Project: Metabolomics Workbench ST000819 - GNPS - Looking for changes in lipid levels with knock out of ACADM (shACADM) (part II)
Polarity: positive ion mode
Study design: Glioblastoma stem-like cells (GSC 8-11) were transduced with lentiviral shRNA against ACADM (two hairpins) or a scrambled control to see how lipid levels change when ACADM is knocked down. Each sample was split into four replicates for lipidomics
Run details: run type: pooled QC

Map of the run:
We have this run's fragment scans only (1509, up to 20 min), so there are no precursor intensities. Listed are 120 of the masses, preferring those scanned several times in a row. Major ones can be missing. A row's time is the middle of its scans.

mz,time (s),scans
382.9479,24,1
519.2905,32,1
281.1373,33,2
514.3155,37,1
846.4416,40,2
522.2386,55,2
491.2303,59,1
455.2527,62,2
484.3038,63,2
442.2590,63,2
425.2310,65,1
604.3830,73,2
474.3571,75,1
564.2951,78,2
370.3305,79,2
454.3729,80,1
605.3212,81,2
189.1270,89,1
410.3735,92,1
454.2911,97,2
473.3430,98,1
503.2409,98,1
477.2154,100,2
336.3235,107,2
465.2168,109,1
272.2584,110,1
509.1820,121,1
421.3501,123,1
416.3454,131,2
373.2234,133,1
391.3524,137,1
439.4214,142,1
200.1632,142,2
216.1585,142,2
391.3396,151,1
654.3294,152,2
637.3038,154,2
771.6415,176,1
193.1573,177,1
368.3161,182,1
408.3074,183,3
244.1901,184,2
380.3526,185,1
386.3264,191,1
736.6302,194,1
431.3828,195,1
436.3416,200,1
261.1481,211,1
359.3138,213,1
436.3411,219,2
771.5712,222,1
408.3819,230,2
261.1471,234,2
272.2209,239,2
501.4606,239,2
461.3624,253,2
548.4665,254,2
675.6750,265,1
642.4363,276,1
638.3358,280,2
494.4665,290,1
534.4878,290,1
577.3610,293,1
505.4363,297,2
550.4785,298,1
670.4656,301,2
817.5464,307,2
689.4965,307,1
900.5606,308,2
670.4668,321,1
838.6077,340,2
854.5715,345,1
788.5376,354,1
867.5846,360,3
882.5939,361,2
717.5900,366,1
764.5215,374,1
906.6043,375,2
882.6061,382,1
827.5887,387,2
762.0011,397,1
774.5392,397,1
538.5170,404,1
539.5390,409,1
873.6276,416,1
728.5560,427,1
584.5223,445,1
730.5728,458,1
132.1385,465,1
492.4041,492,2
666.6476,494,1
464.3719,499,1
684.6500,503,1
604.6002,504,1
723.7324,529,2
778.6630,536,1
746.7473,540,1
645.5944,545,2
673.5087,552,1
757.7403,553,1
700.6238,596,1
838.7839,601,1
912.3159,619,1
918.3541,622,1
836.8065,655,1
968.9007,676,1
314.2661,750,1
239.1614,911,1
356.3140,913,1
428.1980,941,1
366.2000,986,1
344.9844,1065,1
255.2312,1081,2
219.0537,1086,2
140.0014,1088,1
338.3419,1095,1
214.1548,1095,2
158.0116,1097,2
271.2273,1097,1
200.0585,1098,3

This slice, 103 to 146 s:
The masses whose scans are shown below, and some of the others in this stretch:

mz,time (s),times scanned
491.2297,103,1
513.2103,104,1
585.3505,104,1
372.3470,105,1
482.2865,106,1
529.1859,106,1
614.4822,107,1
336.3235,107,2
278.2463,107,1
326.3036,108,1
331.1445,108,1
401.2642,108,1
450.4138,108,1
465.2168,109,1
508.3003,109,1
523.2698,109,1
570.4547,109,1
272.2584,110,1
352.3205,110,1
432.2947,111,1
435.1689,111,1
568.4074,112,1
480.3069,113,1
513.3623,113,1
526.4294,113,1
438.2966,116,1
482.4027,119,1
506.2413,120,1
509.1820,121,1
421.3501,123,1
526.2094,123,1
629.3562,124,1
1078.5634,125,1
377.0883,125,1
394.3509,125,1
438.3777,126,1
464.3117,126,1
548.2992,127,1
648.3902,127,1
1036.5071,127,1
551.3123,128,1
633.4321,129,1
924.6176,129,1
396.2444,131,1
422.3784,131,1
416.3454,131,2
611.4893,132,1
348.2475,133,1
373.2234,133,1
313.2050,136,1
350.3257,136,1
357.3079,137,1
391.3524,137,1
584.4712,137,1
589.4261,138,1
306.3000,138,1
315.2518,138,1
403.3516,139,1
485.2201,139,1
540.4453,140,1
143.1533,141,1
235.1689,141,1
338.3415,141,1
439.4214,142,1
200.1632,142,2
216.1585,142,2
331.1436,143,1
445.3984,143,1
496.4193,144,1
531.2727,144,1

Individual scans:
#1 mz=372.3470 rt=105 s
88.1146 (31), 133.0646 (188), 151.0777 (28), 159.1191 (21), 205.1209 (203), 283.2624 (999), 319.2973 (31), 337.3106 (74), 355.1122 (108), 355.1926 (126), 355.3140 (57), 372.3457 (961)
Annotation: Composition C22H46NO3+; not identified further. (p = 0.97).
Annotated peaks:
283.2624 C18H35O2+ (loss of C4H11NO)
337.3106 C22H41O2+ (loss of H2O + NH3)
372.3457 precursor

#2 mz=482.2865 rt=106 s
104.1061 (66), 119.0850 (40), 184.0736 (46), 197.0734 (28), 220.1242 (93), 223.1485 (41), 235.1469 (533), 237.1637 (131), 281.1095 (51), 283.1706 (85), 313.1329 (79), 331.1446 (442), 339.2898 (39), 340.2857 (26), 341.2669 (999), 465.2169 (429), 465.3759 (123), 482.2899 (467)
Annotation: Composition C22H45NO8P+; not identified further. (p = 0.91). Likely class: Glycerophospholipids.
Annotated peaks:
104.1061 C5H14NO+
184.0736 C5H15NO4P+
223.1485 C17H19+
237.1637 C18H21+
341.2669 C20H37O4+ (loss of C2H8NO4P)
482.2899 precursor

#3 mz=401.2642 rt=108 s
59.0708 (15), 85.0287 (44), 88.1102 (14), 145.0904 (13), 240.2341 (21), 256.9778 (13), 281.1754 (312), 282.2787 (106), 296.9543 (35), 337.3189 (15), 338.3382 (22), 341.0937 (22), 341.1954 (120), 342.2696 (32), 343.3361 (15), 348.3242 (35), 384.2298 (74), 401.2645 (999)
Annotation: Candidate ion formulas, none certain: C20H37N2O6+ 0.10. Small ions: 85.0287 C4H5O2+.

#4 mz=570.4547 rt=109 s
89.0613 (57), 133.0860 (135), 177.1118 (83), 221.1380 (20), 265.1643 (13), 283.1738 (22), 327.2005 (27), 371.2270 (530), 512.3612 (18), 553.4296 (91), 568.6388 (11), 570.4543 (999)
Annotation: C29H64NO9+; most likely C29H60O9 as [M+NH4]+. No structure assigned. (p = 0.96). Likely class: Organooxygen compounds.
Possible structures for C29H60O9 [M+NH4]+ (probability):
CCCCCCCCCCCC(C)OCCOCCOCCOCCOCCOCCOCCOCCO 0.23
CCCCCCCCCCCCCOCCOCCOCCOCCOCCOCCOCCOCCO 0.06
CCCCCCC(CCCCCC)OCCOCCOCCOCCOCCOCCOCCOCCO (in silico) 0.03
other 0.68
Annotated peaks:
133.0860 C6H13O3+
177.1118 C8H17O4+
283.1738 C12H27O7+
327.2005 C14H31O8+
371.2270 C16H35O9+ (loss of C13H29N)
553.4296 C29H61O9+ (loss of NH3)
570.4543 precursor

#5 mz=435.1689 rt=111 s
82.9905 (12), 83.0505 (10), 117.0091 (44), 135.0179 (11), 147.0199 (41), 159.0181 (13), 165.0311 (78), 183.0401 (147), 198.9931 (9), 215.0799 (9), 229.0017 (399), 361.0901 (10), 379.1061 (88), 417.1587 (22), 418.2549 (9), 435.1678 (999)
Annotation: C19H33O7P2+; most likely C19H32O7P2 as [M+H]+. No structure assigned. (p = 0.94). Likely class: Benzene and substituted derivatives.
Possible structures for C19H32O7P2 [M+H]+ (probability):
CC(C)(C)c1ccc(OP2OCC(CO)(COP(O)O)CO2)c(C(C)(C)C)c1 (in silico) 0.20
other 0.80
Annotated peaks:
147.0199 C5H8O3P+
165.0311 C5H10O4P+
229.0017 C5H11O6P2+
379.1061 C15H25O7P2+ (loss of C4H8)
417.1587 C19H31O6P2+ (loss of H2O)
435.1678 precursor

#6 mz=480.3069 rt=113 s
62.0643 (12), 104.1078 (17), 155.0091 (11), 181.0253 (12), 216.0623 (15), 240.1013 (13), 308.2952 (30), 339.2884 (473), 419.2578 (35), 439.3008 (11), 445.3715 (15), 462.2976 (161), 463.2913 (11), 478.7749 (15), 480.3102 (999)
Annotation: LPE 18:1, C23H46NO7P, [M+H]+; lysophosphatidylethanolamine by its class-specific fragments. The chain is known only by its carbons and double bonds.
Annotated peaks:
308.2952 C20H38NO+ (loss of C3H9O6P)
339.2884 C21H39O3+ (loss of C2H8NO4P)
419.2578 C21H40O6P+ (loss of C2H7NO)
462.2976 C23H45NO6P+ (loss of H2O)
480.3102 precursor

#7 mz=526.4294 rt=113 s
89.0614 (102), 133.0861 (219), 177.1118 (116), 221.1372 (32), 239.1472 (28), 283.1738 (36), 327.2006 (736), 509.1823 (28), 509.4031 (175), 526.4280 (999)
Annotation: Composition C27H60NO8+; not identified further. (p = 0.96). Likely class: Organooxygen compounds.
Annotated peaks:
283.1738 C12H27O7+
327.2006 C14H31O8+ (loss of C13H29N)
509.4031 C27H57O8+ (loss of NH3)
526.4280 precursor

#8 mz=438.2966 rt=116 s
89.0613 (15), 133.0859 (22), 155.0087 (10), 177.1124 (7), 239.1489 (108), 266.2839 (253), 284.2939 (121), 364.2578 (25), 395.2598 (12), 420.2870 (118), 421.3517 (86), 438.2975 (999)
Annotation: C21H44NO6P, [M+H]+: LPE O-16:1 or an isomer (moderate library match). Class: ether lysophosphatidylethanolamine.
Annotated peaks:
266.2839 C18H36N+ (loss of C3H9O6P)
284.2939 C18H38NO+ (loss of C3H7O5P)
364.2578 C18H39NO4P+ (loss of C3H6O2)
420.2870 C21H43NO5P+ (loss of H2O)
438.2975 precursor

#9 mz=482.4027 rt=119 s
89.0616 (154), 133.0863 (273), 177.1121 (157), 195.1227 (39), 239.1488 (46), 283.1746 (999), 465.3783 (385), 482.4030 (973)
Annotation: C25H56NO7+; most likely C25H52O7 as [M+NH4]+. No structure assigned. (p = 0.94). Likely class: Organooxygen compounds.
Possible structures for C25H52O7 [M+NH4]+ (probability):
CCCCCCCCCCCCCOCCOCCOCCOCCOCCOCCO 0.22
CCCCCCCCCCCC(C)OCCOCCOCCOCCOCCOCCO (in silico) 0.10
other 0.68
Annotated peaks:
239.1488 C10H23O6+
283.1746 C12H27O7+ (loss of C13H29N)
465.3783 C25H53O7+ (loss of NH3)
482.4030 precursor

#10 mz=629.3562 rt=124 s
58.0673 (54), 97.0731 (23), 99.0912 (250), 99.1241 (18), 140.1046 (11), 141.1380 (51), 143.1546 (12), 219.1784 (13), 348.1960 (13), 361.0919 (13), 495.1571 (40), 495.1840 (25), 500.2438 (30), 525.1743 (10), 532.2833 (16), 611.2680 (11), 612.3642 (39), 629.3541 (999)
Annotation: Small ions: 141.1380 C8H17N2+, 99.0912 C5H11N2+.

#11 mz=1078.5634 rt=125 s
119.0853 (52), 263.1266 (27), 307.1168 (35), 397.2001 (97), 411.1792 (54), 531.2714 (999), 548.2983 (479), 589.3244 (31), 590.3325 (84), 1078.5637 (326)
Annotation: Ion formula probably C66H80NO12+. This ion alone may not settle the call. Some main peaks are unassigned, so the spectrum may be mixed.

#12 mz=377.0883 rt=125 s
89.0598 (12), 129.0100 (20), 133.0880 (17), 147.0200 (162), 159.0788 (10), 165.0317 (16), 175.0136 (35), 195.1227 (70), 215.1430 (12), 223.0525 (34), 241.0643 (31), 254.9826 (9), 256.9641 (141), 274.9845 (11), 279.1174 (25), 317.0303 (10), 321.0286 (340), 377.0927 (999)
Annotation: Likely iron adduct ion: FeC17H23NO5+. (p = 0.82)

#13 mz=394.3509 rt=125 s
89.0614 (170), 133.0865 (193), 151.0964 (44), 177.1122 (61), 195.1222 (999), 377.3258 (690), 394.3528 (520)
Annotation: C21H48NO5+; most likely C21H44O5 as [M+NH4]+. No structure assigned. (p = 0.95). Likely class: Organooxygen compounds.
Possible structures for C21H44O5 [M+NH4]+ (probability):
2-[2-[2-(2-tridecoxyethoxy)ethoxy]ethoxy]ethanol, CCCCCCCCCCCCCOCCOCCOCCOCCO 0.26
2-[2-[2-[2-(11-methyldodecoxy)ethoxy]ethoxy]ethoxy]ethanol, CC(C)CCCCCCCCCCOCCOCCOCCOCCO 0.03
other 0.71
Annotated peaks:
151.0964 C6H15O4+
195.1222 C8H19O5+ (loss of C13H29N)
377.3258 C21H45O5+ (loss of NH3)
394.3528 precursor

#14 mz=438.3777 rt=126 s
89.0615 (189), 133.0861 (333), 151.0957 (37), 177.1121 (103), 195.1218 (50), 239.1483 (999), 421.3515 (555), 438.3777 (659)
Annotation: C23H52NO6+; most likely C23H48O6 as [M+NH4]+. No structure assigned. (p = 0.98). Likely class: Organooxygen compounds.
Possible structures for C23H48O6 [M+NH4]+ (probability):
2-[2-[2-[2-(2-tridecoxyethoxy)ethoxy]ethoxy]ethoxy]ethanol, CCCCCCCCCCCCCOCCOCCOCCOCCOCCO 0.20
CCCCCCCCCCCC(C)OCCOCCOCCOCCOCCO (in silico) 0.08
CC(C)CC(C)CCCC(C)CCOCCOCCOCCOCCOCCO 0.03
other 0.69
Annotated peaks:
195.1218 C8H19O5+
239.1483 C10H23O6+ (loss of C13H29N)
421.3515 C23H49O6+ (loss of NH3)
438.3777 precursor

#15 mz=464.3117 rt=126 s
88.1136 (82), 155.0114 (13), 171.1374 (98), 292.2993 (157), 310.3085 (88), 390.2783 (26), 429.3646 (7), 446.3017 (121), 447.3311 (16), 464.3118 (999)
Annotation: [M+H]+ of LPE O-18:2, C23H46NO6P. (p = 0.91).
Annotated peaks:
171.1374 C10H19O2+
292.2993 C20H38N+ (loss of C3H9O6P)
310.3085 C20H40NO+ (loss of C3H7O5P)
390.2783 C20H41NO4P+ (loss of C3H6O2)
446.3017 C23H45NO5P+ (loss of H2O)
464.3118 precursor

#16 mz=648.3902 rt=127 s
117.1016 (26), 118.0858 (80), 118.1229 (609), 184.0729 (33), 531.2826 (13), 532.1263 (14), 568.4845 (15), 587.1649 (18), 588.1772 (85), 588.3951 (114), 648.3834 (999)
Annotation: Small ions: 118.1229 C6H16NO+, 118.0858 C5H12NO2+.

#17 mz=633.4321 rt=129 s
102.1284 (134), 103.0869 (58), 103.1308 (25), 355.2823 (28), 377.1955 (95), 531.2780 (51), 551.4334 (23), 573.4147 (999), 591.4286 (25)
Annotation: Precursor loses C2H4O2 to 573.4147. Small ions: 103.0869 C4H11N2O+, 102.1284 C6H16N+.

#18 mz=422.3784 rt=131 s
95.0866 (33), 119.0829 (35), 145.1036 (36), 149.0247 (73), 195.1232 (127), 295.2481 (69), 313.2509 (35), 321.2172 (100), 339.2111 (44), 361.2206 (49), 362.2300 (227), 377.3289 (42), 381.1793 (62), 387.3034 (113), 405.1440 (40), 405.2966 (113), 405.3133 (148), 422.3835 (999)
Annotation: Small ions: 95.0866 C7H11+.

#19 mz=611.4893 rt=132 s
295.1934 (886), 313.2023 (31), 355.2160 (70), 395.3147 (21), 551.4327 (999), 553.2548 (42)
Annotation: Candidate ion formulas, none certain: C35H68N2O4P+ 0.81. Top candidate: [M+H]+ of C35H67N2O4P. Under C35H68N2O4P+: peaks explained: 551.4327 C32H60N2O3P+, 355.2160 C18H32N2O3P+.

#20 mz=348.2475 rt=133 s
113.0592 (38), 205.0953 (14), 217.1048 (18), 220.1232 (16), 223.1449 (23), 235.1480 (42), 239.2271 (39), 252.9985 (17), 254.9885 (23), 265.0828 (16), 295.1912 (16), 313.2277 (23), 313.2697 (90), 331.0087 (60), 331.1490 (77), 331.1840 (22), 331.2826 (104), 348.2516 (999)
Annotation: Ion formula probably C19H35NNaO3+. This ion alone may not settle the call.

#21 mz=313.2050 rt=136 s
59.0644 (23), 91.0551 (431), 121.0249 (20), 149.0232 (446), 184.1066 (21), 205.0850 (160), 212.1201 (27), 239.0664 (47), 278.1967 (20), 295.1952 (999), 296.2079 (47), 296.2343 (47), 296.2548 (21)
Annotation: Precursor loses H2O to 295.1952. Small ions: 91.0551 C7H7+. Often a marker: 91.0551 (benzyl or tropylium); isomers are possible.

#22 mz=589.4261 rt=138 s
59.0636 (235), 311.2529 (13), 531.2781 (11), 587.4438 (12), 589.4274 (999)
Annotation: Composition C30H62NaO9+; not identified further. This ion alone may not settle the call.

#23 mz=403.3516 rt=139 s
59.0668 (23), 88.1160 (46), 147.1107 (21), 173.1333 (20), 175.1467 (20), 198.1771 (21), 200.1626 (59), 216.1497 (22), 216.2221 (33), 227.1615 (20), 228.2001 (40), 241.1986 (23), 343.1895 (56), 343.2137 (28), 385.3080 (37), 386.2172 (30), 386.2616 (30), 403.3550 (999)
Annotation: Small ions: 173.1333 C13H17+.

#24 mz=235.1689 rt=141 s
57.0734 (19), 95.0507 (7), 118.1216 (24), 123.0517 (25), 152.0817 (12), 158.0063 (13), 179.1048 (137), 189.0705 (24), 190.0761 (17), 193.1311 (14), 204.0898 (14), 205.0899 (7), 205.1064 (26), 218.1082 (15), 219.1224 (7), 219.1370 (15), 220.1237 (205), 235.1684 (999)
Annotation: Composition C15H23O2+; not identified further.

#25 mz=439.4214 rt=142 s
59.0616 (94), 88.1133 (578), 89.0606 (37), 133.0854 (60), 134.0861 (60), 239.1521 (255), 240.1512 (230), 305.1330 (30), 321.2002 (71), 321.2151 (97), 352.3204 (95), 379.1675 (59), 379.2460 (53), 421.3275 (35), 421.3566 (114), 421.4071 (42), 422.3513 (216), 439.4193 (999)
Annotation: Small ions: 89.0606 C4H9O2+, 88.1133 C5H14N+, 59.0616 C2H7N2+.

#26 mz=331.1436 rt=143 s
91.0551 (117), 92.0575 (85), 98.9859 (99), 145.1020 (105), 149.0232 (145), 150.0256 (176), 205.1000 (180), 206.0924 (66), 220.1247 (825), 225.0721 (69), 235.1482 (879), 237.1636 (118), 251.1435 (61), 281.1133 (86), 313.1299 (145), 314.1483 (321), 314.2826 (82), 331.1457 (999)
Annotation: Small ions: 145.1020 C11H13+, 91.0551 C7H7+.

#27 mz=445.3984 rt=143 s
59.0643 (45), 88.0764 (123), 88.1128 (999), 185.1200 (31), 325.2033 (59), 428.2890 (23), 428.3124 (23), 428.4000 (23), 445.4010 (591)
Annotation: Candidate ion formulas, none certain: C25H53N2O4+ 0.49. Small ions: 88.1128 C5H14N+, 88.0764 C4H10NO+.

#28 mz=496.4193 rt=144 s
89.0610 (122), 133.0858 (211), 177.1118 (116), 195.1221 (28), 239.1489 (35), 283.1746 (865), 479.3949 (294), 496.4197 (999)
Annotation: C26H58NO7+; most likely C26H54O7 as [M+NH4]+. No structure assigned. (p = 0.99). Likely class: Organooxygen compounds.
Annotated peaks:
239.1489 C10H23O6+
283.1746 C12H27O7+
479.3949 C26H55O7+ (loss of NH3)
496.4197 precursor

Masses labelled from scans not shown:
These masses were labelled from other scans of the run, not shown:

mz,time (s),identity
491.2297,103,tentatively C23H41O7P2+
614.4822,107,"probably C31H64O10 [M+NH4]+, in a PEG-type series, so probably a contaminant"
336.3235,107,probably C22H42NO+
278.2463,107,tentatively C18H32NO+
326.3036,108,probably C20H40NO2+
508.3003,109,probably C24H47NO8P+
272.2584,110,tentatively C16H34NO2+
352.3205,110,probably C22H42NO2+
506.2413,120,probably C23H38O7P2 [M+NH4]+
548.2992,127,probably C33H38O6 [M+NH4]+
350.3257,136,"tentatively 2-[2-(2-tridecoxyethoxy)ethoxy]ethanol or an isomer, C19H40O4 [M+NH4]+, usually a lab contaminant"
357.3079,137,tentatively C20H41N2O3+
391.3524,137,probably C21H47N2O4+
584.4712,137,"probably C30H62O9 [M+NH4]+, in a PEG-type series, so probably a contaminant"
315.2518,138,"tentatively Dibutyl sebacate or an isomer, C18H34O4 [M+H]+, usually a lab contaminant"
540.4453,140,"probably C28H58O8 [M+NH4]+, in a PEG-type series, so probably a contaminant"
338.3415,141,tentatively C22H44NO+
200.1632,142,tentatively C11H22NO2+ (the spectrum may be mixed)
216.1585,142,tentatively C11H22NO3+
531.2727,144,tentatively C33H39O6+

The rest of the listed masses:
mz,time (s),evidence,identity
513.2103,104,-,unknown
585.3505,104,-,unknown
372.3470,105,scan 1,C22H46NO3+
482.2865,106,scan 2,C22H45NO8P+
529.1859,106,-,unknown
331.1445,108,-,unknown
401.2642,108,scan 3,unknown
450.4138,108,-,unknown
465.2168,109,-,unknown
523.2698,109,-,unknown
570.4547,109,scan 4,"probably C29H60O9 [M+NH4]+, in a PEG-type series, so probably a contaminant"
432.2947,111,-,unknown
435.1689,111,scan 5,probably C19H32O7P2 [M+H]+
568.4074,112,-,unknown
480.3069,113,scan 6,"LPE 18:1, C23H46NO7P [M+H]+"
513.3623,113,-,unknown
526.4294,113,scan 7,"C27H60NO8+, in a PEG-type series, so probably a contaminant"
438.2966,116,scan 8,"tentatively LPE O-16:1 or an isomer, C21H44NO6P [M+H]+"
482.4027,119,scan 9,"probably C25H52O7 [M+NH4]+, in a PEG-type series, so probably a contaminant"
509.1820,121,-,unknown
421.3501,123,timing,"probably [M+H]+ of the molecule that gives 438.3777 (C23H48O6), in a PEG-type series, so probably a contaminant"
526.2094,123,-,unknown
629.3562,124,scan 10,unknown
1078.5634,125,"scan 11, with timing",probably [2M+NH4]+ of the molecule that gives 548.2992 (C33H38O6)
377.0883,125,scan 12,probably an iron adduct ion
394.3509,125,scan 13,"probably C21H44O5 [M+NH4]+, in a PEG-type series, so probably a contaminant"
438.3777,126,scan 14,"probably C23H48O6 [M+NH4]+, in a PEG-type series, so probably a contaminant"
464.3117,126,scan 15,"LPE O-18:2, C23H46NO6P [M+H]+"
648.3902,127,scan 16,unknown
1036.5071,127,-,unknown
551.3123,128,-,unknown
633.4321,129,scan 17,unknown
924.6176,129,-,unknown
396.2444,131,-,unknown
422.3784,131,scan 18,unknown
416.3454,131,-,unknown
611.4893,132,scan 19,unknown
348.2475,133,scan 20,tentatively C19H35NNaO3+
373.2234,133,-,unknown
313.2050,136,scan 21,unknown
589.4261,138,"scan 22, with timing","probably [M+Na]+ of the molecule that gives 584.4712 (C30H62O9), in a PEG-type series, so probably a contaminant"
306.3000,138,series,"probably an ethoxylated polymer, one of a series 44.026 Da apart in neutral mass"
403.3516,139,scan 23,unknown
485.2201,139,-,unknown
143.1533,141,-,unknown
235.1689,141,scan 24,probably C15H23O2+
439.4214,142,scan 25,unknown
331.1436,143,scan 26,unknown
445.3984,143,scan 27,unknown
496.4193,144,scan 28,"probably C26H54O7 [M+NH4]+, in a PEG-type series, so probably a contaminant"

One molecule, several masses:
- At 126 s, 2 masses probably come from one molecule, C23H48O6, in a PEG-type series, so probably a contaminant: 438.3777 [M+NH4]+ and 421.3501 [M+H]+.
- At 127 s, 2 masses probably come from one molecule, C33H38O6: 548.2992 [M+NH4]+ and 1078.5634 [2M+NH4]+.
- At 137 s, 2 masses probably come from one molecule, C30H62O9, in a PEG-type series, so probably a contaminant: 584.4712 [M+NH4]+ and 589.4261 [M+Na]+.